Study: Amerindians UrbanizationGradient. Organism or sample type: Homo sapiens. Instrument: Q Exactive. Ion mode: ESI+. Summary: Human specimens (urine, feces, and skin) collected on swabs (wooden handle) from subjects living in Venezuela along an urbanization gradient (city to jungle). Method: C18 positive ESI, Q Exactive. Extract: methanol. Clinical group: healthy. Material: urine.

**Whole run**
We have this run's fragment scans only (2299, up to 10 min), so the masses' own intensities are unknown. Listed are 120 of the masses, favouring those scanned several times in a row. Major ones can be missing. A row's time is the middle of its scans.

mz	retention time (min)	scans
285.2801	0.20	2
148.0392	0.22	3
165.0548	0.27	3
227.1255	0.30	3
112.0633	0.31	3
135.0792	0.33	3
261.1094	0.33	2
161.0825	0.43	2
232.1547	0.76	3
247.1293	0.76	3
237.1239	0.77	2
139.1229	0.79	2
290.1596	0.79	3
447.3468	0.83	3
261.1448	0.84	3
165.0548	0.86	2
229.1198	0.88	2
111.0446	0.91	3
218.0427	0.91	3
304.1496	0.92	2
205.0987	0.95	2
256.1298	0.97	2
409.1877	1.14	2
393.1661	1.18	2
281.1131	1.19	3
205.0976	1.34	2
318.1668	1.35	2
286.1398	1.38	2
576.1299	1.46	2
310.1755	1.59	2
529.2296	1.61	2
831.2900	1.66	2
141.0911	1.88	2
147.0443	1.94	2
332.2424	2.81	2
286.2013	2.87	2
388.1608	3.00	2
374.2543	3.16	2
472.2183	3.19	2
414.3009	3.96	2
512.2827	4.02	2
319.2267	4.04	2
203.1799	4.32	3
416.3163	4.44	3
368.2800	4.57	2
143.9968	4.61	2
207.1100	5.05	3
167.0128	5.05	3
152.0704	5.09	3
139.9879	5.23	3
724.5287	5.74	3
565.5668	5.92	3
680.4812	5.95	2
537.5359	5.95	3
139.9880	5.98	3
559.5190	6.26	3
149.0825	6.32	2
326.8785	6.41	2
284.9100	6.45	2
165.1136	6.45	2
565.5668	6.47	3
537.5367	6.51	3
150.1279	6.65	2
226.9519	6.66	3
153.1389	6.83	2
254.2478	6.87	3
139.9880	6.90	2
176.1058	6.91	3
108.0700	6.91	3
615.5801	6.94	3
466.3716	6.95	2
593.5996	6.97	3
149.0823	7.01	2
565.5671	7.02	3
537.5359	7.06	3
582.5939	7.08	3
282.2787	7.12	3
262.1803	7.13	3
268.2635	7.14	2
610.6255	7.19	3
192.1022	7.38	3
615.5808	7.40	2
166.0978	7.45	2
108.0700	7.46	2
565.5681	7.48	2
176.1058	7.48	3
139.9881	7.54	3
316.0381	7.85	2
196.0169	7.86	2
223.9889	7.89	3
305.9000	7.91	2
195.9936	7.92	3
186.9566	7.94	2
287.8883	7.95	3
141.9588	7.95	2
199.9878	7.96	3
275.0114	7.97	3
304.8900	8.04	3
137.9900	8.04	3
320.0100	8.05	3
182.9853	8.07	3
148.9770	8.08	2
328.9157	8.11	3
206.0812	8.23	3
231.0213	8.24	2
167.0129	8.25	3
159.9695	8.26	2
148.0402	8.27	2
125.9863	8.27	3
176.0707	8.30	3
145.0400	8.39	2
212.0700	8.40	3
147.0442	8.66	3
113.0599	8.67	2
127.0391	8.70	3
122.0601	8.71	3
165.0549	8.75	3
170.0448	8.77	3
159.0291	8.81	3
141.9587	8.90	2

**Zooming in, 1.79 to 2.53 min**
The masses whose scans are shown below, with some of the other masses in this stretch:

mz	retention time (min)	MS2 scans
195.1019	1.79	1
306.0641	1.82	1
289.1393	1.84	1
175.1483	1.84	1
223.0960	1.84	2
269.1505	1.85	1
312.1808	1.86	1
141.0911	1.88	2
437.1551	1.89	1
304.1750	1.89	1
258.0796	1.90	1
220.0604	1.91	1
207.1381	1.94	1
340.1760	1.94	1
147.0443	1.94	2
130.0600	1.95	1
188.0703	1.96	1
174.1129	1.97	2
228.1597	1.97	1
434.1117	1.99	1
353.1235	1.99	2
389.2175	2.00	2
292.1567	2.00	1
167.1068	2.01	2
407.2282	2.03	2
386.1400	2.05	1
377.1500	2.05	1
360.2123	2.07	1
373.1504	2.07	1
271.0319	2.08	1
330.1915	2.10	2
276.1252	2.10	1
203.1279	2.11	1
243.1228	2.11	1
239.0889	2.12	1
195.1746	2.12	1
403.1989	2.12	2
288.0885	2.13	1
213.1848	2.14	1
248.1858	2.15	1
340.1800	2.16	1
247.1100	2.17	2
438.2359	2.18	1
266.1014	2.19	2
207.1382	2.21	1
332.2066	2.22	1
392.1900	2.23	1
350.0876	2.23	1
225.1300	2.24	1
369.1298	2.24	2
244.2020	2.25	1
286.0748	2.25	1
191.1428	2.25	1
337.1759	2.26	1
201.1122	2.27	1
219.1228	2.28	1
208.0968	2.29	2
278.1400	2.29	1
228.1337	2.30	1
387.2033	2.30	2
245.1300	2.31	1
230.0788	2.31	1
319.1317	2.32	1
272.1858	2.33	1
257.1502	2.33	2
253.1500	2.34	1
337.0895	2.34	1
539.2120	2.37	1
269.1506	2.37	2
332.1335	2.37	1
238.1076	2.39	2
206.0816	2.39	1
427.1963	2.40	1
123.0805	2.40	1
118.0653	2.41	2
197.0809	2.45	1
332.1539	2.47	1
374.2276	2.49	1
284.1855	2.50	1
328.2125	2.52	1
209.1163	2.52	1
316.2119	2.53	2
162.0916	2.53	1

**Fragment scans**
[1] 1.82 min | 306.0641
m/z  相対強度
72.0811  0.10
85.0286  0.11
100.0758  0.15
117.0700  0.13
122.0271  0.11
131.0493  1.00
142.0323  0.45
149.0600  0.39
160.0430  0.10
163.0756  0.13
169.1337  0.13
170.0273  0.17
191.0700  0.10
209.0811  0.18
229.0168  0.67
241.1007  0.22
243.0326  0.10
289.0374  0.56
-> Ion formula probably C11H16NO7S+. (p = 0.70).
Peak assignments:
  85.0286 C4H5O2+
  117.0700 C9H9+
  131.0493 C9H7O+
  149.0600 C9H9O2+
  160.0430 C6H10NO2S+
  163.0756 C10H11O2+
  170.0273 C7H8NO2S+
  209.0811 C11H13O4+
  229.0168 C9H9O5S+
  243.0326 C10H11O5S+
  289.0374 C11H13O7S+

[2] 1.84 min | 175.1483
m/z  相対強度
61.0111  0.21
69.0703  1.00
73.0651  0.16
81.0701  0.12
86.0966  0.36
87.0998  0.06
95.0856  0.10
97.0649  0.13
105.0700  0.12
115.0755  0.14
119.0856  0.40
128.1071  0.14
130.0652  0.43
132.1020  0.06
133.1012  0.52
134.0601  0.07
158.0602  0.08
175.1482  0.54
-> Precursor loses C3H6 to 133.1012, C4H8 to 119.0856. Low-mass fragments fit 133.1012 C10H13+, 119.0856 C9H11+, 105.0700 C8H9+, 95.0856 C7H11+, 81.0701 C6H9+, 69.0703 C5H9+.

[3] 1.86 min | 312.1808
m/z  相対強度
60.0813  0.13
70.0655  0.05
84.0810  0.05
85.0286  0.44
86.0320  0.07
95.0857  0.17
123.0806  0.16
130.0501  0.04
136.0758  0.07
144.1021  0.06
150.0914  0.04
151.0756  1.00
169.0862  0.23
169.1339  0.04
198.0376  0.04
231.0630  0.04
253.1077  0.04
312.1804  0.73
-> Ion formula C16H26NO5+; adduct and structure open. (p = 0.97). Likely class: Fatty Acyls.
Peak assignments:
  60.0813 C3H10N+
  70.0655 C4H8N+
  84.0810 C5H10N+
  85.0286 C4H5O2+
  95.0857 C7H11+
  123.0806 C8H11O+
  130.0501 C5H8NO3+
  136.0758 C8H10NO+
  144.1021 C7H14NO2+
  150.0914 C9H12NO+
  151.0756 C9H11O2+
  169.0862 C9H13O3+
  312.1804 C16H26NO5+ (precursor)

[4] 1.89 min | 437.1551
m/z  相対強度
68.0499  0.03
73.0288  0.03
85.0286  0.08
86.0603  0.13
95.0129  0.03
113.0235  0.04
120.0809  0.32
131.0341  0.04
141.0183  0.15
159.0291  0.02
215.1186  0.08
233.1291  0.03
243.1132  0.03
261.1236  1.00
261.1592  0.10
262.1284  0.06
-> C20H25N2O9+; most likely C20H24N2O9 as [M+H]+. No structure assigned. (p = 0.99). Likely class: Organooxygen compounds.
Chance of each structure for C20H24N2O9 [M+H]+:
  O=C(O)C1OC(OC2CC3C(=O)NC(Cc4ccccc4)C(=O)N3C2)C(O)C(O)C1O (in silico): 0.19
  something else: 0.81
Peak assignments:
  85.0286 C4H5O2+
  86.0603 C4H8NO+
  120.0809 C8H10N+
  141.0183 C6H5O4+
  215.1186 C13H15N2O+
  261.1236 C14H17N2O3+
  261.1592 C15H21N2O2+

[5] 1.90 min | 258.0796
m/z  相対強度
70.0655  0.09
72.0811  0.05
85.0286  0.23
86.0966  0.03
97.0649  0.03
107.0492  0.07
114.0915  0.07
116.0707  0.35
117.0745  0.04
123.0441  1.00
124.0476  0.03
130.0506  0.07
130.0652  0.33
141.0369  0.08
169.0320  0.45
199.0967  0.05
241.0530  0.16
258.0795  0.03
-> Ion formula C11H16NO4S+; adduct and structure open. (p = 0.98).
Peak assignments:
  70.0655 C4H8N+
  72.0811 C4H10N+
  85.0286 C4H5O2+
  107.0492 C7H7O+
  114.0915 C6H12NO+
  116.0707 C5H10NO2+
  123.0441 C7H7O2+
  130.0506 C5H8NO3+
  130.0652 C9H8N+
  141.0369 C7H9OS+
  169.0320 C8H9O2S+
  199.0967 C10H15O4+
  241.0530 C11H13O4S+
  258.0795 C11H16NO4S+ (precursor)

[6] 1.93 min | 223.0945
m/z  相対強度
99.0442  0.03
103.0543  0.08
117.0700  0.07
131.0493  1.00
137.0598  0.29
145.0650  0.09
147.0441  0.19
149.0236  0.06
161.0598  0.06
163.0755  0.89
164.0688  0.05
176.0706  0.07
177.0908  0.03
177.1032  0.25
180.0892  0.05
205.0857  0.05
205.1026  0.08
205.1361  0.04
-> Ion formula C10H16NaO4+; adduct and structure open. This ion alone may not settle the call. (p = 0.92).
Peak assignments:
  103.0543 C8H7+
  117.0700 C9H9+
  131.0493 C9H7O+
  137.0598 C8H9O2+
  145.0650 C10H9O+
  163.0755 C10H11O2+

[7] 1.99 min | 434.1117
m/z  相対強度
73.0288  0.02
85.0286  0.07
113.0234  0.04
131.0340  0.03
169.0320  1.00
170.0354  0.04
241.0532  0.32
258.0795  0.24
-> Precursor loses C6H8O6 to 258.0795. Low-mass fragments fit 85.0286 C4H5O2+.

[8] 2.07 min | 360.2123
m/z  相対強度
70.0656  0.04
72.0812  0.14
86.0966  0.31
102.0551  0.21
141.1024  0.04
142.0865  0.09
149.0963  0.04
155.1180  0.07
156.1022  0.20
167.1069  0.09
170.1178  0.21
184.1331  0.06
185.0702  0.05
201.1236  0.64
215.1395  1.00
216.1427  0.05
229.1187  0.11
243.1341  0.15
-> C16H30N3O6+; most likely C16H29N3O6 as [M+H]+. No structure assigned. (p = 0.96).
Peak assignments:
  72.0812 C4H10N+
  86.0966 C5H12N+
  102.0551 C4H8NO2+
  141.1024 C7H13N2O+
  142.0865 C7H12NO2+
  149.0963 C10H13O+
  155.1180 C8H15N2O+
  156.1022 C8H14NO2+
  167.1069 C10H15O2+
  170.1178 C9H16NO2+
  184.1331 C10H18NO2+
  185.0702 C11H9N2O+
  201.1236 C9H17N2O3+
  215.1395 C10H19N2O3+
  229.1187 C10H17N2O4+
  243.1341 C11H19N2O4+

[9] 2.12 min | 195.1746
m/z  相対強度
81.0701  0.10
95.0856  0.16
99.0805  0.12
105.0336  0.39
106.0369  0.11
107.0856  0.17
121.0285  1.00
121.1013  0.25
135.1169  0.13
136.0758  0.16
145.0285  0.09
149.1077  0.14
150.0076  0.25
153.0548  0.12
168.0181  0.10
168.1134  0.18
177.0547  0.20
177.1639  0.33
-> C13H23O+; most likely C13H22O as [M+H]+. No structure assigned. Some main peaks are unassigned, so the spectrum may be mixed.

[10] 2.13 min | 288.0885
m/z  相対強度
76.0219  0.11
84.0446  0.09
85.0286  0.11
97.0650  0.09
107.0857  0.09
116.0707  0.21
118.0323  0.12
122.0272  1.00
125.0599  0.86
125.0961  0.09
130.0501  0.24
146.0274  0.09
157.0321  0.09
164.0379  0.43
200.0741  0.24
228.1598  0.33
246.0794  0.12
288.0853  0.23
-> C12H18NO5S+; most likely C12H17NO5S as [M+H]+. No structure assigned. (p = 0.92). Likely class: Carboxylic acids and derivatives.
Peak assignments:
  76.0219 C2H6NS+
  84.0446 C4H6NO+
  85.0286 C4H5O2+
  97.0650 C6H9O+
  107.0857 C8H11+
  116.0707 C5H10NO2+
  118.0323 C4H8NOS+
  122.0272 C3H8NO2S+
  125.0599 C7H9O2+
  125.0961 C8H13O+
  130.0501 C5H8NO3+
  146.0274 C5H8NO2S+
  157.0321 C7H9O2S+
  164.0379 C5H10NO3S+
  200.0741 C9H14NO2S+
  246.0794 C10H16NO4S+

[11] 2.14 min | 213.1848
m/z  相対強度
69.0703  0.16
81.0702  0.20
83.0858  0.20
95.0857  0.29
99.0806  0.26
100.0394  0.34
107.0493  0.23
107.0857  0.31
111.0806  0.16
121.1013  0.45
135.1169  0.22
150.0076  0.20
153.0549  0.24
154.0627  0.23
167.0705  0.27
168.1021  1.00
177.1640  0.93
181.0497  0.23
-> Precursor loses 2 H2O to 177.1640. Low-mass fragments fit 95.0857 C7H11+, 83.0858 C6H11+, 81.0702 C6H9+, 69.0703 C5H9+.

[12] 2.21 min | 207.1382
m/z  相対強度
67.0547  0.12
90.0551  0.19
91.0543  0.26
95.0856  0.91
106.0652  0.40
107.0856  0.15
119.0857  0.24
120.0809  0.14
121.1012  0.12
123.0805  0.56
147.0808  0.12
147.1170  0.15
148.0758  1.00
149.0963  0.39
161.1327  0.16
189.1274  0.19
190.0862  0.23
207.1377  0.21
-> Precursor loses H2O to 189.1274, CH2O2 to 161.1327, C2H4O2 to 147.1170. Low-mass fragments fit 161.1327 C12H17+, 147.1170 C11H15+, 121.1012 C9H13+, 119.0857 C9H11+, 107.0856 C8H11+, 95.0856 C7H11+, 91.0543 C7H7+, 67.0547 C5H7+. Possible markers: 91.0543 (benzyl or tropylium).

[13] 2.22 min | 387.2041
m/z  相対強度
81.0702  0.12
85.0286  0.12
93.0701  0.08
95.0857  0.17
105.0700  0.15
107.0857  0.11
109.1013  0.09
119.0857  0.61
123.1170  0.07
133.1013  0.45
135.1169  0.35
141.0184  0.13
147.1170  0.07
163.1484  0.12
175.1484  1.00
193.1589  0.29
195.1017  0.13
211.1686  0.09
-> C19H31O8+; most likely C19H30O8 as [M+H]+. No structure assigned. (p = 0.80).
Peak assignments:
  81.0702 C6H9+
  85.0286 C4H5O2+
  93.0701 C7H9+
  95.0857 C7H11+
  105.0700 C8H9+
  107.0857 C8H11+
  109.1013 C8H13+
  119.0857 C9H11+
  123.1170 C9H15+
  133.1013 C10H13+
  135.1169 C10H15+
  141.0184 C6H5O4+
  147.1170 C11H15+
  163.1484 C12H19+
  175.1484 C13H19+
  193.1589 C13H21O+
  195.1017 C11H15O3+
  211.1686 C13H23O2+

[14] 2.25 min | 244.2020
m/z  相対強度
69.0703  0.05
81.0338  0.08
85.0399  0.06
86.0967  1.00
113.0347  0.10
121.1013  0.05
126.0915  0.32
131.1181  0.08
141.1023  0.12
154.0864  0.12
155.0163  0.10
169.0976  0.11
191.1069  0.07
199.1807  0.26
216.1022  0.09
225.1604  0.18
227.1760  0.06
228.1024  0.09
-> C12H26N3O2+; most likely C12H25N3O2 as [M+H]+. No structure assigned. (p = 0.84). Likely class: Carboxylic acids and derivatives.
Chance of each structure for C12H25N3O2 [M+H]+:
  CC(C)CC(N)C(=O)NC(CC(C)C)C(N)=O: 0.20
  something else: 0.80
Peak assignments:
  69.0703 C5H9+
  81.0338 C5H5O+
  85.0399 C3H5N2O+
  86.0967 C5H12N+
  113.0347 C4H5N2O2+
  121.1013 C9H13+
  126.0915 C7H12NO+
  131.1181 C6H15N2O+
  141.1023 C7H13N2O+
  199.1807 C11H23N2O+
  227.1760 C12H23N2O2+

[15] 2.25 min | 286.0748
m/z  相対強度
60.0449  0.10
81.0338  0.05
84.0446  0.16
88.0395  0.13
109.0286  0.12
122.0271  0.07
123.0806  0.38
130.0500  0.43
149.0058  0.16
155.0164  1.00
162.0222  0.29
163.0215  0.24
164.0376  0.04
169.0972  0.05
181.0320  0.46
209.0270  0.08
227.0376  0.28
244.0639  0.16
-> C12H16NO5S+; most likely C12H15NO5S as [M+H]+. No structure assigned. (p = 0.99). Likely class: Carboxylic acids and derivatives.
Peak assignments:
  60.0449 C2H6NO+
  81.0338 C5H5O+
  84.0446 C4H6NO+
  88.0395 C3H6NO2+
  109.0286 C6H5O2+
  122.0271 C3H8NO2S+
  123.0806 C8H11O+
  130.0500 C5H8NO3+
  149.0058 C8H5OS+
  155.0164 C7H7O2S+
  162.0222 C5H8NO3S+
  163.0215 C9H7OS+
  164.0376 C5H10NO3S+
  181.0320 C9H9O2S+
  209.0270 C10H9O3S+
  227.0376 C10H11O4S+
  244.0639 C10H14NO4S+

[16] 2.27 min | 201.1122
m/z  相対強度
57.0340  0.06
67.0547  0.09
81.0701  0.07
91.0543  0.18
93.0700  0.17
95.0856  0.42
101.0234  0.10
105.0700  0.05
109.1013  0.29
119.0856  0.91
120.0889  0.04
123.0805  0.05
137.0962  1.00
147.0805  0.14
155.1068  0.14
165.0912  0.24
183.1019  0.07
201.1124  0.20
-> Level 3: related to the [M+H]+ ion of Hydroxysebacic acid, O=C(O)CCCCCCC(O)CC(=O)O, with -H2O (-18.0106 Da). That gives C10H17O4+. Probably water lost: an anhydro form, or an in-source dehydration ion of the same compound; the site is not known. Treat the relationship as a lead only.
Peak assignments:
  67.0547 C5H7+
  91.0543 C7H7+
  93.0700 C7H9+
  95.0856 C7H11+
  101.0234 C4H5O3+
  105.0700 C8H9+
  109.1013 C8H13+
  119.0856 C9H11+
  123.0805 C8H11O+
  137.0962 C9H13O+
  147.0805 C10H11O+
  155.1068 C9H15O2+
  165.0912 C10H13O2+
  183.1019 C10H15O3+
  201.1124 C10H17O4+ (precursor)

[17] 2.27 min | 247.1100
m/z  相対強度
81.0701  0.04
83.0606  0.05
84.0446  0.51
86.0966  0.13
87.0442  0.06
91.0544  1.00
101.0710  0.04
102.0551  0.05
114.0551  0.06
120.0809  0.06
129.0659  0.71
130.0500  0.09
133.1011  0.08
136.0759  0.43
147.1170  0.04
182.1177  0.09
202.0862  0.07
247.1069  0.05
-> C13H15N2O3+; most likely C13H14N2O3 as [M+H]+. No structure assigned. (p = 0.81).
Peak assignments:
  83.0606 C4H7N2+
  84.0446 C4H6NO+
  87.0442 C4H7O2+
  91.0544 C7H7+
  102.0551 C4H8NO2+
  114.0551 C5H8NO2+
  120.0809 C8H10N+
  129.0659 C5H9N2O2+
  130.0500 C5H8NO3+
  133.1011 C10H13+
  136.0759 C8H10NO+
  147.1170 C11H15+
  202.0862 C12H12NO2+
  247.1069 C13H15N2O3+ (precursor)

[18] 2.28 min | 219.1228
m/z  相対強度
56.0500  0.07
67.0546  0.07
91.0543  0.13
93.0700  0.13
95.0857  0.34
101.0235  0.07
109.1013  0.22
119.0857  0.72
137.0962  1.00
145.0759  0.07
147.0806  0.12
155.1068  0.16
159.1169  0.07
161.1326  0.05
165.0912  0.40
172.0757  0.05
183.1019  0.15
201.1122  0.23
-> Tentatively 4-hydroxydecanedioic acid, O=C(O)CCCCCC(O)CCC(=O)O or a related isomer (C10H18O5, [M+H]+). (p = 0.68). Likely class: Hydroxy acids and derivatives.
Peak assignments:
  67.0546 C5H7+
  91.0543 C7H7+
  93.0700 C7H9+
  95.0857 C7H11+
  101.0235 C4H5O3+
  109.1013 C8H13+
  119.0857 C9H11+
  137.0962 C9H13O+
  147.0806 C10H11O+
  155.1068 C9H15O2+
  165.0912 C10H13O2+
  183.1019 C10H15O3+
  201.1122 C10H17O4+

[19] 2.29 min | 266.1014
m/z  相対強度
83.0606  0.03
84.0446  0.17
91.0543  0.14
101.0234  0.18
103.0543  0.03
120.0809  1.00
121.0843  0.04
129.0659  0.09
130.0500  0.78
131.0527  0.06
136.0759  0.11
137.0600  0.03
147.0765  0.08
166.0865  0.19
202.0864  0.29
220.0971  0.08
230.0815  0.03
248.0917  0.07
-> Tentatively N-succinyl-phenylalanine, O=C(O)CCC(=O)NC(Cc1ccccc1)C(=O)O (C13H15NO5, [M+H]+). (p = 0.69). Likely class: Carboxylic acids and derivatives.
Chance of each structure for C13H15NO5 [M+H]+:
  N-succinyl-phenylalanine, O=C(O)CCC(=O)NC(Cc1ccccc1)C(=O)O: 0.69
  something else: 0.31
Peak assignments:
  84.0446 C4H6NO+
  91.0543 C7H7+
  101.0234 C4H5O3+
  120.0809 C8H10N+
  130.0500 C5H8NO3+
  136.0759 C8H10NO+
  166.0865 C9H12NO2+
  202.0864 C12H12NO2+
  220.0971 C12H14NO3+
  248.0917 C13H14NO4+

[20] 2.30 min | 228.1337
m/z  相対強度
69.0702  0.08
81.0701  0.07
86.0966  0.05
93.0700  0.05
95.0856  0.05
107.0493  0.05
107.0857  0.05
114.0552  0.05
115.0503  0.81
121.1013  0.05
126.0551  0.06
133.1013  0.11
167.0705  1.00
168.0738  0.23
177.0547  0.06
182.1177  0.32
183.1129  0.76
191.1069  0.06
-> Formula candidates: C10H18N3O3+ 0.85. Top candidate: [M+H]+ of C10H17N3O3. If C10H18N3O3+: assigned ions: 183.1129 C9H15N2O2+, 167.0705 C9H11O3+, 126.0551 C6H8NO2+, 121.1013 C9H13+, 115.0503 C4H7N2O2+, 114.0552 C5H8NO2+, 107.0857 C8H11+, 107.0493 C7H7O+, 95.0856 C7H11+, 93.0700 C7H9+, 86.0966 C5H12N+, 81.0701 C6H9+, 69.0702 C5H9+. Precursor loses CH3NO to 183.1129.

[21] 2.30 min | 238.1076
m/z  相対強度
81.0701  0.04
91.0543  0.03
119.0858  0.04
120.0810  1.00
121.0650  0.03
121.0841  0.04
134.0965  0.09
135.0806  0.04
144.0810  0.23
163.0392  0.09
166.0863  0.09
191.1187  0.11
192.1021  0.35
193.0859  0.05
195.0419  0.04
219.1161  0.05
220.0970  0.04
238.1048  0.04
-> Tentatively N-lactoyl-phenylalanine, CC(O)C(=O)NC(Cc1ccccc1)C(=O)O or a related isomer (C12H15NO4, [M+H]+). (p = 0.55). Likely class: Carboxylic acids and derivatives.
Chance of each structure for C12H15NO4 [M+H]+:
  N-lactoyl-phenylalanine, CC(O)C(=O)NC(Cc1ccccc1)C(=O)O: 0.29
  3-hydroxypropionyl phenylalanine, O=C(CCO)NC(Cc1ccccc1)C(=O)O: 0.04
  something else: 0.67
Peak assignments:
  120.0810 C8H10N+
  134.0965 C9H12N+
  144.0810 C10H10N+
  163.0392 C9H7O3+
  166.0863 C9H12NO2+
  192.1021 C11H14NO2+
  193.0859 C11H13O3+

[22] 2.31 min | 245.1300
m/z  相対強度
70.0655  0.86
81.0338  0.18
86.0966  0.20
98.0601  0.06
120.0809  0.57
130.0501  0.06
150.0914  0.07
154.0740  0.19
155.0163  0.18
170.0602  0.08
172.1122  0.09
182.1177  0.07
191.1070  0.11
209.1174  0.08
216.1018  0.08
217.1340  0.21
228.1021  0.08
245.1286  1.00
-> Tentatively cyclo(L-Phe-D-Pro), O=C1NC(Cc2ccccc2)C(=O)N2CCCC12 or a related isomer (C14H16N2O2, [M+H]+). (p = 0.58). Likely class: Carboxylic acids and derivatives.
Peak assignments:
  70.0655 C4H8N+
  81.0338 C5H5O+
  86.0966 C5H12N+
  98.0601 C5H8NO+
  120.0809 C8H10N+
  150.0914 C9H12NO+
  154.0740 C7H10N2O2+•
  170.0602 C11H8NO+
  172.1122 C12H14N+
  191.1070 C12H15O2+
  216.1018 C13H14NO2+
  217.1340 C13H17N2O+
  228.1021 C14H14NO2+
  245.1286 C14H17N2O2+ (precursor)

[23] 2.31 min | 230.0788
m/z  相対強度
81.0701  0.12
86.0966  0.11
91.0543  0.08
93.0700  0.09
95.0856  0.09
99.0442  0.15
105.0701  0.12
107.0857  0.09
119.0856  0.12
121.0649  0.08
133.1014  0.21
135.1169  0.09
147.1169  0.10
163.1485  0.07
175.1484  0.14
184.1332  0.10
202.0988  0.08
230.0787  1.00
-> Tentatively Phenylpropionylglycine, O=C(O)CNC(=O)CCc1ccccc1 (C11H13NO3, [M+Na]+). This ion alone may not settle the call. (p = 0.65).
Peak assignments:
  81.0701 C6H9+
  91.0543 C7H7+
  93.0700 C7H9+
  95.0856 C7H11+
  99.0442 C5H7O2+
  105.0701 C8H9+
  107.0857 C8H11+
  119.0856 C9H11+
  121.0649 C8H9O+
  133.1014 C10H13+
  230.0787 C11H13NNaO3+ (precursor)

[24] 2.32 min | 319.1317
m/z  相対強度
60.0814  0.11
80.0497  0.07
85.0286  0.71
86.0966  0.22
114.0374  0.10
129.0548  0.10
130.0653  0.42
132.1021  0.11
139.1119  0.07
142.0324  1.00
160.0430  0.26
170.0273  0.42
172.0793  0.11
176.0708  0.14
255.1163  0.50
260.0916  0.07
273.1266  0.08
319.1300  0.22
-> Formula candidates: C13H23N2O5S+ 0.46. Precursor loses CH2O2 + H2O to 255.1163. Low-mass fragments fit 130.0653 C9H8N+, 86.0966 C5H12N+, 85.0286 C4H5O2+, 80.0497 C5H6N+, 60.0814 C3H10N+. Possible markers: 130.0653 (indole methylene), 86.0966 (leucine or isoleucine immonium), 85.0286 (the acylcarnitine marker).

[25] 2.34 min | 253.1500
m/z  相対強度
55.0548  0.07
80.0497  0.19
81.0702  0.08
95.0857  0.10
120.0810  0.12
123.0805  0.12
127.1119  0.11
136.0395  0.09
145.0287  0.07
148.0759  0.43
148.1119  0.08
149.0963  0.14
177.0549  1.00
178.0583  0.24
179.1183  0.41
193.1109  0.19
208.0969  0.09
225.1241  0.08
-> Low-mass fragments fit 120.0810 C8H10N+, 80.0497 C5H6N+.

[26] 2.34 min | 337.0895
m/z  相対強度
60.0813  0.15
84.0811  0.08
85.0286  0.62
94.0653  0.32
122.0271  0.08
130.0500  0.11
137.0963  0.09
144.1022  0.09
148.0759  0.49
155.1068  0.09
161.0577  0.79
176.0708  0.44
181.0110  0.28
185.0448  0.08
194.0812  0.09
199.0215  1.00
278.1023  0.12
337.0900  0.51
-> C14H18NaO8+; most likely C14H18O8 as [M+Na]+. No structure assigned. (p = 0.99). Likely class: Organooxygen compounds.
Peak assignments:
  85.0286 C4H5O2+
  137.0963 C9H13O+
  155.1068 C9H15O2+
  161.0577 C8H10NaO2+
  181.0110 C6H6NaO5+
  185.0448 C8H9O5+
  199.0215 C6H8NaO6+
  337.0900 C14H18NaO8+ (precursor)

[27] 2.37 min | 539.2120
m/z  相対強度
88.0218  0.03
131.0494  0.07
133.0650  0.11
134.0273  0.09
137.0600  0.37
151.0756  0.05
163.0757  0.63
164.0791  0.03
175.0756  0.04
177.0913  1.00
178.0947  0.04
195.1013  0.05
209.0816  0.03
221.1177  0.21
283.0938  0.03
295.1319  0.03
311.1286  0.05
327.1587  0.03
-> C26H35O12+; most likely C26H34O12 as [M+H]+. No structure assigned. (p = 0.98).
Peak assignments:
  131.0494 C9H7O+
  133.0650 C9H9O+
  137.0600 C8H9O2+
  151.0756 C9H11O2+
  163.0757 C10H11O2+
  175.0756 C11H11O2+
  177.0913 C11H13O2+
  195.1013 C11H15O3+
  221.1177 C13H17O3+
  311.1286 C19H19O4+

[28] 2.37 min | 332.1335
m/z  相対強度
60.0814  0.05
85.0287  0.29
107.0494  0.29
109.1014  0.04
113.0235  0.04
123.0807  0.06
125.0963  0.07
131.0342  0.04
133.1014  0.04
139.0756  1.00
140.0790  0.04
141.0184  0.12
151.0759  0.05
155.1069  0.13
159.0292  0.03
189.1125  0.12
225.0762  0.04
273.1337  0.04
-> Appears at about the same time as scan 26, and together they fit one molecule, C14H18O8, as [M+Na]+ there and [M+NH4]+ here. That would make the ion C14H22NO8+.
Peak assignments:
  85.0287 C4H5O2+
  107.0494 C7H7O+
  123.0807 C8H11O+
  125.0963 C8H13O+
  133.1014 C10H13+
  139.0756 C8H11O2+
  141.0184 C6H5O4+
  151.0759 C9H11O2+
  155.1069 C9H15O2+
  189.1125 C9H17O4+
  273.1337 C13H21O6+

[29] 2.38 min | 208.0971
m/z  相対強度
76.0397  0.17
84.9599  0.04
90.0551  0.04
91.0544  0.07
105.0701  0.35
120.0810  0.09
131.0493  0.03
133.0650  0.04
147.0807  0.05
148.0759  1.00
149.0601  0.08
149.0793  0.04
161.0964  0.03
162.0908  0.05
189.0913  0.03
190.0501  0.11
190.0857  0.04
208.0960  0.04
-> Appears at about the same time as scan 23, and the two masses fit one molecule, C11H13NO3, as [M+Na]+ there and [M+H]+ here. That would make the ion C11H14NO3+.
Peak assignments:
  76.0397 C2H6NO2+
  90.0551 C3H8NO2+
  91.0544 C7H7+
  105.0701 C8H9+
  120.0810 C8H10N+
  147.0807 C10H11O+
  148.0759 C9H10NO+
  149.0601 C9H9O2+
  162.0908 C10H12NO+
  208.0960 C11H14NO3+ (precursor)

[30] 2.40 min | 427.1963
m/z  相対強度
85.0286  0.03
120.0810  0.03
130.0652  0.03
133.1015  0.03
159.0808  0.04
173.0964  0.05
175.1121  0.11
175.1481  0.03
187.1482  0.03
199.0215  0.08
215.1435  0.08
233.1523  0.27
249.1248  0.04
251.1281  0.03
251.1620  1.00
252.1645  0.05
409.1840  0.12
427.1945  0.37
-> C19H32NaO9+; most likely C19H32O9 as [M+Na]+. No structure assigned. (p = 0.92).
Peak assignments:
  159.0808 C11H11O+
  173.0964 C12H13O+
  175.1121 C12H15O+
  199.0215 C6H8NaO6+
  215.1435 C15H19O+
  233.1523 C13H22NaO2+
  251.1620 C13H24NaO3+
  409.1840 C19H30NaO8+
  427.1945 C19H32NaO9+ (precursor)

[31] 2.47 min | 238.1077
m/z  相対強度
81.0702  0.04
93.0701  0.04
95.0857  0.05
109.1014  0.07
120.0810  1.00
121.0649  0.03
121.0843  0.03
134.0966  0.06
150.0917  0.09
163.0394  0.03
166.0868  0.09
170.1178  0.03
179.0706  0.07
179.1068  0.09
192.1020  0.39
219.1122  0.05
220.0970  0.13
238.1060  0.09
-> C12H16NO4+; most likely C12H15NO4 as [M+H]+. No structure assigned. (p = 0.96). Likely class: Carboxylic acids and derivatives.
Chance of each structure for C12H15NO4 [M+H]+:
  N-lactoyl-phenylalanine, CC(O)C(=O)NC(Cc1ccccc1)C(=O)O: 0.21
  something else: 0.79
Peak assignments:
  81.0702 C6H9+
  95.0857 C7H11+
  109.1014 C8H13+
  120.0810 C8H10N+
  134.0966 C9H12N+
  150.0917 C9H12NO+
  166.0868 C9H12NO2+
  179.0706 C10H11O3+
  179.1068 C11H15O2+
  192.1020 C11H14NO2+
  220.0970 C12H14NO3+
  238.1060 C12H16NO4+ (precursor)

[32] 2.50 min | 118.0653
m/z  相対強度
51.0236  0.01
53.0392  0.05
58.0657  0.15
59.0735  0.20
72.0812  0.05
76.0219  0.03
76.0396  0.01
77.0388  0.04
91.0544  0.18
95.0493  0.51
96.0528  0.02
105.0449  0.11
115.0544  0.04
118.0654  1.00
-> Ion formula C8H8N+; adduct and structure open.

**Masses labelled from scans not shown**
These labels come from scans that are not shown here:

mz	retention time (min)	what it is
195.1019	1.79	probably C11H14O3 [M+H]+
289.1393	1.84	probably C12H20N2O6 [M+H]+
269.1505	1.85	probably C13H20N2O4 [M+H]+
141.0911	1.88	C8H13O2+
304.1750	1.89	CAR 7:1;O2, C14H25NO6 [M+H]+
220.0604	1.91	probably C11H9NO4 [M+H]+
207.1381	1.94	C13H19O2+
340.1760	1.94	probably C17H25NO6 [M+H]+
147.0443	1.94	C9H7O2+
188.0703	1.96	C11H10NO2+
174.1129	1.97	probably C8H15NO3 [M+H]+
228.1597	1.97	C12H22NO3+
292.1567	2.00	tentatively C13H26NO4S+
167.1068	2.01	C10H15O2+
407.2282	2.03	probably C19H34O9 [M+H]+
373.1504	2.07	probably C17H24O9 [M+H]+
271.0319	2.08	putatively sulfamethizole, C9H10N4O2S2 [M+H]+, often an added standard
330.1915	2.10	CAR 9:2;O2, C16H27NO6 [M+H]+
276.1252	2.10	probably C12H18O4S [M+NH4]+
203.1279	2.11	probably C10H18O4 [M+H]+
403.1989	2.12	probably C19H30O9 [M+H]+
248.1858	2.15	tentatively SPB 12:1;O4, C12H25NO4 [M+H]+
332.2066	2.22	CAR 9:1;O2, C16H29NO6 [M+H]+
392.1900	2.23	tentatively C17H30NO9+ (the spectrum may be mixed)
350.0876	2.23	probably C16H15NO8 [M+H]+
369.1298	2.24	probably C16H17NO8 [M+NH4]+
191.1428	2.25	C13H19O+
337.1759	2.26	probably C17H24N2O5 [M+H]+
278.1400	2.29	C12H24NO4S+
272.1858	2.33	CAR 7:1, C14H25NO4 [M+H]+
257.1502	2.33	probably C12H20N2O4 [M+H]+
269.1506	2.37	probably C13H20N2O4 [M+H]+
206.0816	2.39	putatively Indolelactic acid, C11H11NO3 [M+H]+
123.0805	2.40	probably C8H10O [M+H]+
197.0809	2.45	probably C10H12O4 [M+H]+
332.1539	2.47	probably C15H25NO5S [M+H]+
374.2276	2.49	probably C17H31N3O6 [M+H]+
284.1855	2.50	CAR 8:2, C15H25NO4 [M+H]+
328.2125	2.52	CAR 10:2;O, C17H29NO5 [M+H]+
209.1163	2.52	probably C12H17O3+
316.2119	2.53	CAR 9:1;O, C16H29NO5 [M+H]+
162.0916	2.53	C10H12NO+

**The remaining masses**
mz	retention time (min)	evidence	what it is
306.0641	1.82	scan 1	tentatively C11H16NO7S+
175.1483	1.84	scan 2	unknown
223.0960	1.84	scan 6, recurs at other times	probably C10H16NaO4+ (perhaps background, or a peak's tail)
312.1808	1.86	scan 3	C16H26NO5+
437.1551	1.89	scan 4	probably C20H24N2O9 [M+H]+
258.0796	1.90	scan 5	C11H16NO4S+
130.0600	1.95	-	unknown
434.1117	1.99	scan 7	unknown
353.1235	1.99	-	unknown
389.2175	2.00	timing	probably [M+H-H2O]+ of the molecule that gives 407.2282 (C19H34O9)
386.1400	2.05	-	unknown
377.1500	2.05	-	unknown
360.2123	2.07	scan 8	probably C16H29N3O6 [M+H]+
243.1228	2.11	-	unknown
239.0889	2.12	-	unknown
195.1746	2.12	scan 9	probably C13H22O [M+H]+ (the spectrum may be mixed)
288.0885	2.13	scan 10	probably C12H17NO5S [M+H]+
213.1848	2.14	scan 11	unknown
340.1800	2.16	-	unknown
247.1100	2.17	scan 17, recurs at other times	probably C13H14N2O3 [M+H]+ (perhaps background, or a peak's tail)
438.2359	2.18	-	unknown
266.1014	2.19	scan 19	tentatively N-succinyl-phenylalanine, C13H15NO5 [M+H]+
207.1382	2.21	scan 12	unknown
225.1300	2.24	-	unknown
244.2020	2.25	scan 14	probably C12H25N3O2 [M+H]+
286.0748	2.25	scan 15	probably C12H15NO5S [M+H]+
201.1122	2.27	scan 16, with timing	probably [M+H-H2O]+ of the molecule that gives 219.1228 (tentatively 4-hydroxydecanedioic acid or an isomer)
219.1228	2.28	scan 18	tentatively 4-hydroxydecanedioic acid or an isomer, C10H18O5 [M+H]+
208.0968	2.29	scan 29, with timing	probably [M+H]+ of the molecule that gives 230.0788 (tentatively Phenylpropionylglycine)
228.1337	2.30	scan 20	unknown
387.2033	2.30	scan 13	probably C19H30O8 [M+H]+
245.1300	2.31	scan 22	tentatively cyclo(L-Phe-D-Pro) or an isomer, C14H16N2O2 [M+H]+
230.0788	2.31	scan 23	tentatively Phenylpropionylglycine, C11H13NO3 [M+Na]+
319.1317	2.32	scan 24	unknown
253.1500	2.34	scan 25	unknown
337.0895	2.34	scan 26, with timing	probably [M+Na]+ of the molecule that gives 332.1335 (C14H18O8)
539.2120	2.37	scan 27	probably C26H34O12 [M+H]+
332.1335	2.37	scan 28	probably C14H18O8 [M+NH4]+
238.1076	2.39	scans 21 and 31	tentatively N-lactoyl-phenylalanine or an isomer, C12H15NO4 [M+H]+
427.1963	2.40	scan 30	probably C19H32O9 [M+Na]+
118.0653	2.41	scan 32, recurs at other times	probably C8H8N+ (perhaps background, or a peak's tail)

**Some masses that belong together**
- At 2.03 min, 2 masses probably come from one molecule, C19H34O9: 407.2282 [M+H]+ and 389.2175 [M+H-H2O]+.
- At 2.28 min, 2 masses probably come from one molecule, tentatively 4-hydroxydecanedioic acid or an isomer (C10H18O5): 219.1228 [M+H]+ and 201.1122 [M+H-H2O]+.
- At 2.31 min, 2 masses probably come from one molecule, tentatively Phenylpropionylglycine (C11H13NO3): 230.0788 [M+Na]+ and 208.0968 [M+H]+.
- At 2.37 min, 2 masses probably come from one molecule, C14H18O8: 332.1335 [M+NH4]+ and 337.0895 [M+Na]+.